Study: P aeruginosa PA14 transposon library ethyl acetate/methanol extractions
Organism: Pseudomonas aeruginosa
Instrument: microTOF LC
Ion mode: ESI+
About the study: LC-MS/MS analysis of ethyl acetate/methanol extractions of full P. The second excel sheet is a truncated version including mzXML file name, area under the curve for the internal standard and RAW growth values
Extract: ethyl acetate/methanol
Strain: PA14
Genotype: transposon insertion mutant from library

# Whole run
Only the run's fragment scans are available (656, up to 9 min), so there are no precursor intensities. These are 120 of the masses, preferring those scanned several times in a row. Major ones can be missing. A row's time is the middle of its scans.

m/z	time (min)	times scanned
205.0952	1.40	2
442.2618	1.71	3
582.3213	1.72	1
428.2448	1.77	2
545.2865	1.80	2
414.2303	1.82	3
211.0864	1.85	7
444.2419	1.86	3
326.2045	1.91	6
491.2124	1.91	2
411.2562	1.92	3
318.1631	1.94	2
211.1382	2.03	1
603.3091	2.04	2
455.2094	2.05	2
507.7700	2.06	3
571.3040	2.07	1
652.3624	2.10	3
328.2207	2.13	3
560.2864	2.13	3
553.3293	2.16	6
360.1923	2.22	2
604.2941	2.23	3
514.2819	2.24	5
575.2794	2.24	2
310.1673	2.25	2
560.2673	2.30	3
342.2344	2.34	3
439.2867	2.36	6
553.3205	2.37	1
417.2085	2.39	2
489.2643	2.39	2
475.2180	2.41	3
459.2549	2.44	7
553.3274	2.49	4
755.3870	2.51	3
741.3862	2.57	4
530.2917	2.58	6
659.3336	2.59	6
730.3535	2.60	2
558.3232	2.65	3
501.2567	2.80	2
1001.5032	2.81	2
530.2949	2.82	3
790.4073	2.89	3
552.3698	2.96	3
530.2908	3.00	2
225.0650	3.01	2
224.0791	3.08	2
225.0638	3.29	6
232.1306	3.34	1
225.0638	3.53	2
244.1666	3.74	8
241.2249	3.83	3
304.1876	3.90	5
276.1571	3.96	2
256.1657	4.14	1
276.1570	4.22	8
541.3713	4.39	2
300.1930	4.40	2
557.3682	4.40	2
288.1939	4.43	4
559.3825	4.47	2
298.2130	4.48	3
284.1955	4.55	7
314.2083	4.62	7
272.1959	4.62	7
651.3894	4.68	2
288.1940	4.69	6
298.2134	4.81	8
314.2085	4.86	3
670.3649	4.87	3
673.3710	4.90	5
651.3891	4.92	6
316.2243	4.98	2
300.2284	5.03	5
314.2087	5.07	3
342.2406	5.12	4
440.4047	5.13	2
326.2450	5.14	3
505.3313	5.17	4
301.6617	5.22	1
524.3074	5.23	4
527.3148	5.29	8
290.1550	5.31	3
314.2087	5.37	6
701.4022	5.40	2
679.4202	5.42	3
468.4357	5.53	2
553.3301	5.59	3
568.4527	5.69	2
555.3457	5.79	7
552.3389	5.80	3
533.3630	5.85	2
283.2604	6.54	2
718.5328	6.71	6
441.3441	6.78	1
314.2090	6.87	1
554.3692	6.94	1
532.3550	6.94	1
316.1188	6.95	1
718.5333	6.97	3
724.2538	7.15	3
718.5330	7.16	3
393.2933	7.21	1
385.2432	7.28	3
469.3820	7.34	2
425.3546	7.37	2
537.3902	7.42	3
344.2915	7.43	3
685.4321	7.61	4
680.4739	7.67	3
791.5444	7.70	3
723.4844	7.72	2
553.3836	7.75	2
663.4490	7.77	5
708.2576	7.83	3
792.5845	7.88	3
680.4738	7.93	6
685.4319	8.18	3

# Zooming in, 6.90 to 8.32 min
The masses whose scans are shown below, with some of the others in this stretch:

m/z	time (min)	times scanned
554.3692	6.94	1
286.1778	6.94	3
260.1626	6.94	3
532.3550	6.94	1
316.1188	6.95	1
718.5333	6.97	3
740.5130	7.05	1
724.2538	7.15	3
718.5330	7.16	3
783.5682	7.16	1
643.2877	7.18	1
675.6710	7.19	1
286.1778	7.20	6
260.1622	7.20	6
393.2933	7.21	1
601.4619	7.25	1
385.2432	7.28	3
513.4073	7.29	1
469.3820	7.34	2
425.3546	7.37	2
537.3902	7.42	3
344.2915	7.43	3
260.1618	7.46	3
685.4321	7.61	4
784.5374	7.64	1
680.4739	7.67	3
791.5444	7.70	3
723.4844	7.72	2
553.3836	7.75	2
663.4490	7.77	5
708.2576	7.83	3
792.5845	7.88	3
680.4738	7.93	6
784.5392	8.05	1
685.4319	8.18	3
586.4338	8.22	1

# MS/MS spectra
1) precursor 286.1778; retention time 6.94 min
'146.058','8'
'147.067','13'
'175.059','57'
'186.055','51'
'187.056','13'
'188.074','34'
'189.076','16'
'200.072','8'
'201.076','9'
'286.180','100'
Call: C18H24NO2+; most likely C18H23NO2 as [M+H]+. No structure assigned.

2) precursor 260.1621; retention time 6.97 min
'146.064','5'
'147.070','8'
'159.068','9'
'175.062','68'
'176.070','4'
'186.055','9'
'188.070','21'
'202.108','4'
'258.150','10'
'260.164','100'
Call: C16H22NO2+; most likely C16H21NO2 as [M+H]+. No structure assigned. (p = 0.75).
Assigned peaks:
- m/z 176.070 C10H10NO2+ (C6H12 lost)
- m/z 188.070 C11H10NO2+ (C5H12 lost)
- m/z 260.164 C16H22NO2+ precursor
Structure candidates for C16H21NO2 [M+H]+, most likely first:
- 2-heptyl-3-hydroxy-4(1H)-Quinolone, CCCCCCCc1nc2ccccc2c(O)c1O (25%)
- something else (75%)

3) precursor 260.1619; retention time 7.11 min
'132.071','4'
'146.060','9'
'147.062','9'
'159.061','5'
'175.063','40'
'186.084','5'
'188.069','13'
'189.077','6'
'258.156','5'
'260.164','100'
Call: [M+H]+ of C16H21NO2; best candidate, uncertain: 2-heptyl-3-hydroxy-4(1H)-Quinolone, CCCCCCCc1nc2ccccc2c(O)c1O. (p = 0.68).
Assigned peaks:
- m/z 146.060 C9H8NO+
- m/z 188.069 C11H10NO2+ (C5H12 lost)
- m/z 260.164 C16H22NO2+ precursor
Structure candidates for C16H21NO2 [M+H]+, most likely first:
- 2-heptyl-3-hydroxy-4(1H)-Quinolone, CCCCCCCc1nc2ccccc2c(O)c1O (68%)
- something else (32%)

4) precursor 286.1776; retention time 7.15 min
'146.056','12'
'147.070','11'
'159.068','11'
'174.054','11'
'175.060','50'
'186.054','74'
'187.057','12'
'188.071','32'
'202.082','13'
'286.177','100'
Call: Probably not a sample metabolite as such: calcium adduct ion, CaC15H29NNa+. (p = 0.79)

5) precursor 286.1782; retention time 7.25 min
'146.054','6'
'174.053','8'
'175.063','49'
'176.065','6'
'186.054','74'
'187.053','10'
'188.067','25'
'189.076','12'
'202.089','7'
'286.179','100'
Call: Probably not a sample metabolite as such: calcium adduct ion, CaC15H29NNa+. (p = 0.79)

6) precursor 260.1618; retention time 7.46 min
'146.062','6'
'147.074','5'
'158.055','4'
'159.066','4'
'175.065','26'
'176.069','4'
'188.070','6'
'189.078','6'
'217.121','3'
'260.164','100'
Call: [M+H]+ of C16H21NO2, probably 2-heptyl-3-hydroxy-4(1H)-Quinolone, CCCCCCCc1nc2ccccc2c(O)c1O.

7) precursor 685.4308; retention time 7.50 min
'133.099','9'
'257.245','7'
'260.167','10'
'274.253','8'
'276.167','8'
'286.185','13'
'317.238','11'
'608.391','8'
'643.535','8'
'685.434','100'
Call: [M+Na]+ of C42H63O4P; best candidate, uncertain: Tris(2,4-di-tert-butylphenyl)phosphate, CC(C)(C)c1ccc(OP(=O)(Oc2ccc(C(C)(C)C)cc2C(C)(C)C)Oc2ccc(C(C)(C)C)cc2C(C)(C)C)c(C(C)(C)C)c1. Another ion of the same compound would help confirm this. (p = 0.56)

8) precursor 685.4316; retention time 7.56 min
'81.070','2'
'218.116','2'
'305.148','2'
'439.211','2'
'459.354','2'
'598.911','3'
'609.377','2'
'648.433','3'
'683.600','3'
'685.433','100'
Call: Best ion formula, uncertain: C42H63NaO4P+. Another ion of the same compound would help confirm this.

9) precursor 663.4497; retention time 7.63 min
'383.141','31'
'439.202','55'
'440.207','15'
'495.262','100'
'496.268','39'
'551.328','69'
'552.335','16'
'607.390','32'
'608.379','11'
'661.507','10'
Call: [M+H]+ of C42H63O4P, probably Tris(2,4-di-tert-butylphenyl)phosphate, CC(C)(C)c1ccc(OP(=O)(Oc2ccc(C(C)(C)C)cc2C(C)(C)C)Oc2ccc(C(C)(C)C)cc2C(C)(C)C)c(C(C)(C)C)c1. (p = 0.82). Class: Organic phosphoric acids and derivatives.
Assigned peaks:
- m/z 383.141 C22H24O4P+
- m/z 439.202 C26H32O4P+
- m/z 495.262 C30H40O4P+
- m/z 551.328 C34H48O4P+
- m/z 607.390 C38H56O4P+ (C4H8 lost)
Structure candidates for C42H63O4P [M+H]+, most likely first:
- Tris(2,4-di-tert-butylphenyl)phosphate, CC(C)(C)c1ccc(OP(=O)(Oc2ccc(C(C)(C)C)cc2C(C)(C)C)Oc2ccc(C(C)(C)C)cc2C(C)(C)C)c(C(C)(C)C)c1 (82%)
- something else (18%)

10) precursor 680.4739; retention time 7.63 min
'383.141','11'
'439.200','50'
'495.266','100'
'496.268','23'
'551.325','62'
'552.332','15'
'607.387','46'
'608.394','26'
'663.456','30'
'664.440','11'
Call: Appears at about the same time as scan 7, and together they fit one molecule, C42H63O4P, as [M+Na]+ there and [M+NH4]+ here. [M+NH4]+ of C42H63O4P, probably Tris(2,4-di-tert-butylphenyl)phosphate, CC(C)(C)c1ccc(OP(=O)(Oc2ccc(C(C)(C)C)cc2C(C)(C)C)Oc2ccc(C(C)(C)C)cc2C(C)(C)C)c(C(C)(C)C)c1. (p = 0.83). Class: Organic phosphoric acids and derivatives.
Assigned peaks:
- m/z 383.141 C22H24O4P+
- m/z 439.200 C26H32O4P+
- m/z 495.266 C30H40O4P+
- m/z 551.325 C34H48O4P+
- m/z 607.387 C38H56O4P+ (C4H11N lost)
- m/z 663.456 C42H64O4P+ (NH3 lost)
Structure candidates for C42H63O4P [M+NH4]+, most likely first:
- Tris(2,4-di-tert-butylphenyl)phosphate, CC(C)(C)c1ccc(OP(=O)(Oc2ccc(C(C)(C)C)cc2C(C)(C)C)Oc2ccc(C(C)(C)C)cc2C(C)(C)C)c(C(C)(C)C)c1 (83%)
- something else (17%)

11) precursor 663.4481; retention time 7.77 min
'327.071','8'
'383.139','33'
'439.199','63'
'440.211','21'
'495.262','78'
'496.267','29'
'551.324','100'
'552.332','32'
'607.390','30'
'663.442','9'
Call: [M+H]+ of C42H63O4P, probably Tris(2,4-di-tert-butylphenyl)phosphate, CC(C)(C)c1ccc(OP(=O)(Oc2ccc(C(C)(C)C)cc2C(C)(C)C)Oc2ccc(C(C)(C)C)cc2C(C)(C)C)c(C(C)(C)C)c1. (p = 0.83). Class: Organic phosphoric acids and derivatives.
Assigned peaks:
- m/z 383.139 C22H24O4P+
- m/z 439.199 C26H32O4P+
- m/z 495.262 C30H40O4P+
- m/z 551.324 C34H48O4P+
- m/z 607.390 C38H56O4P+ (C4H8 lost)
Structure candidates for C42H63O4P [M+H]+, most likely first:
- Tris(2,4-di-tert-butylphenyl)phosphate, CC(C)(C)c1ccc(OP(=O)(Oc2ccc(C(C)(C)C)cc2C(C)(C)C)Oc2ccc(C(C)(C)C)cc2C(C)(C)C)c(C(C)(C)C)c1 (83%)
- something else (17%)

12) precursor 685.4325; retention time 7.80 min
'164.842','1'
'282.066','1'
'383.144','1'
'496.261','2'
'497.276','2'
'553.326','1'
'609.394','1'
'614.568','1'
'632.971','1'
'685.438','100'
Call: Appears at about the same time as scan 10, and together they fit one molecule, C42H63O4P, as [M+NH4]+ there and [M+Na]+ here. So this ion is probably C42H63NaO4P+.

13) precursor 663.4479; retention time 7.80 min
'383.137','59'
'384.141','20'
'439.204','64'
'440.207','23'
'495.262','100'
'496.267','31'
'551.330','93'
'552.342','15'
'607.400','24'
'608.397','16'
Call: [M+H]+ of C42H63O4P, probably Tris(2,4-di-tert-butylphenyl)phosphate, CC(C)(C)c1ccc(OP(=O)(Oc2ccc(C(C)(C)C)cc2C(C)(C)C)Oc2ccc(C(C)(C)C)cc2C(C)(C)C)c(C(C)(C)C)c1. (p = 0.80). Class: Organic phosphoric acids and derivatives.
Assigned peaks:
- m/z 383.137 C22H24O4P+
- m/z 439.204 C26H32O4P+
- m/z 495.262 C30H40O4P+
- m/z 551.330 C34H48O4P+
Structure candidates for C42H63O4P [M+H]+, most likely first:
- Tris(2,4-di-tert-butylphenyl)phosphate, CC(C)(C)c1ccc(OP(=O)(Oc2ccc(C(C)(C)C)cc2C(C)(C)C)Oc2ccc(C(C)(C)C)cc2C(C)(C)C)c(C(C)(C)C)c1 (80%)
- something else (20%)

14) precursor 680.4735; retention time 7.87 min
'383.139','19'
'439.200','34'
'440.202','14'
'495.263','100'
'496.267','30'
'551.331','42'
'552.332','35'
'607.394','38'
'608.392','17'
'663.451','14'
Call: [M+NH4]+ of C42H63O4P, probably Tris(2,4-di-tert-butylphenyl)phosphate, CC(C)(C)c1ccc(OP(=O)(Oc2ccc(C(C)(C)C)cc2C(C)(C)C)Oc2ccc(C(C)(C)C)cc2C(C)(C)C)c(C(C)(C)C)c1. (p = 0.72).
Assigned peaks:
- m/z 383.139 C22H24O4P+
- m/z 439.200 C26H32O4P+
- m/z 495.263 C30H40O4P+
- m/z 551.331 C34H48O4P+
- m/z 607.394 C38H56O4P+ (C4H11N lost)
- m/z 608.392 C37H55NO4P+ (C5H12 lost)
- m/z 663.451 C42H64O4P+ (NH3 lost)
Structure candidates for C42H63O4P [M+NH4]+, most likely first:
- Tris(2,4-di-tert-butylphenyl)phosphate, CC(C)(C)c1ccc(OP(=O)(Oc2ccc(C(C)(C)C)cc2C(C)(C)C)Oc2ccc(C(C)(C)C)cc2C(C)(C)C)c(C(C)(C)C)c1 (72%)
- something else (28%)

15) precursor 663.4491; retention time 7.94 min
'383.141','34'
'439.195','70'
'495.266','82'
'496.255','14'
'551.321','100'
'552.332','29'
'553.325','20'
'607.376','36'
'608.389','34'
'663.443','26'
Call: Best ion formula, uncertain: C42H64O4P+. A better scan would help confirm this. Much of the strong signal is not assigned to this ion.

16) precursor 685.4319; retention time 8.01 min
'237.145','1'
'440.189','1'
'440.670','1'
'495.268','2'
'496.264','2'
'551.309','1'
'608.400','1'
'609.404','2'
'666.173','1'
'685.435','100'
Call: Best ion formula, uncertain: C42H63NaO4P+. Another ion of the same compound would help confirm this.

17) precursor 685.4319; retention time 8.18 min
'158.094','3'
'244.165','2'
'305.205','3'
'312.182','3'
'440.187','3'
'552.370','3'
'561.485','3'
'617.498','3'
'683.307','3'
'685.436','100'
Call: Best ion formula, uncertain: C42H63NaO4P+. Another ion of the same compound would help confirm this.

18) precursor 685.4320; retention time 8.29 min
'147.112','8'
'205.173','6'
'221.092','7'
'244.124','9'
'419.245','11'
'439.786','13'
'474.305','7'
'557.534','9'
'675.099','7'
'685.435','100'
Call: Best ion formula, uncertain: C42H63NaO4P+. Another ion of the same compound would help confirm this. (p = 0.72)

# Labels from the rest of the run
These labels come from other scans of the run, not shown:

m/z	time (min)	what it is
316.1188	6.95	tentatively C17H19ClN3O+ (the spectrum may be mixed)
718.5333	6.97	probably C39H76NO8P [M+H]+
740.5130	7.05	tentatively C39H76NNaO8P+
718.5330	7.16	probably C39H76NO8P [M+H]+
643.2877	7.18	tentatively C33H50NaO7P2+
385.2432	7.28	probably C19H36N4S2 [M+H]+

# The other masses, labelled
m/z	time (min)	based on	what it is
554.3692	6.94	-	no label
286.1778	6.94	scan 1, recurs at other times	probably C18H23NO2 [M+H]+ (perhaps background, or a peak's tail)
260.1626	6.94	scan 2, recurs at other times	probably C16H21NO2 [M+H]+ (perhaps background, or a peak's tail)
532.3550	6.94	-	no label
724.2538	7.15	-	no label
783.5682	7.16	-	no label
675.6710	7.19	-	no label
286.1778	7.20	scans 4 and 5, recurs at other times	probably a calcium adduct ion (perhaps background, or a peak's tail)
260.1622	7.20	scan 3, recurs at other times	tentatively 2-heptyl-3-hydroxy-4(1H)-Quinolone, C16H21NO2 [M+H]+ (perhaps background, or a peak's tail)
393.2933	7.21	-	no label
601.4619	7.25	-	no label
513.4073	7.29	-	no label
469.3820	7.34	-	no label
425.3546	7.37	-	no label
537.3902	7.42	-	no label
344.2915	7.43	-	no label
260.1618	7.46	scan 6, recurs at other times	likely 2-heptyl-3-hydroxy-4(1H)-Quinolone, C16H21NO2 [M+H]+ (perhaps background, or a peak's tail)
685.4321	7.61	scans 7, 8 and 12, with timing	probably [M+Na]+ of the molecule that gives 680.4739 (likely Tris(2,4-di-tert-butylphenyl)phosphate), usually a lab contaminant
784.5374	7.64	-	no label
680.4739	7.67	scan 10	likely Tris(2,4-di-tert-butylphenyl)phosphate, C42H63O4P [M+NH4]+, usually a lab contaminant
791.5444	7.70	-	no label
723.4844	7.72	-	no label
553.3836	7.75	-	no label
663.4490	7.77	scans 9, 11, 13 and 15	likely Tris(2,4-di-tert-butylphenyl)phosphate, C42H63O4P [M+H]+, usually a lab contaminant
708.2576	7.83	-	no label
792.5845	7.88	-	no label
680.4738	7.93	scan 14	likely Tris(2,4-di-tert-butylphenyl)phosphate, C42H63O4P [M+NH4]+, usually a lab contaminant
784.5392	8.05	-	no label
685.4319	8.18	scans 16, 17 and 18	tentatively C42H63NaO4P+
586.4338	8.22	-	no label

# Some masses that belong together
- At 7.67 min, 2 masses probably come from one molecule, likely Tris(2,4-di-tert-butylphenyl)phosphate (C42H63O4P), usually a lab contaminant: 680.4739 [M+NH4]+ and 685.4321 [M+Na]+.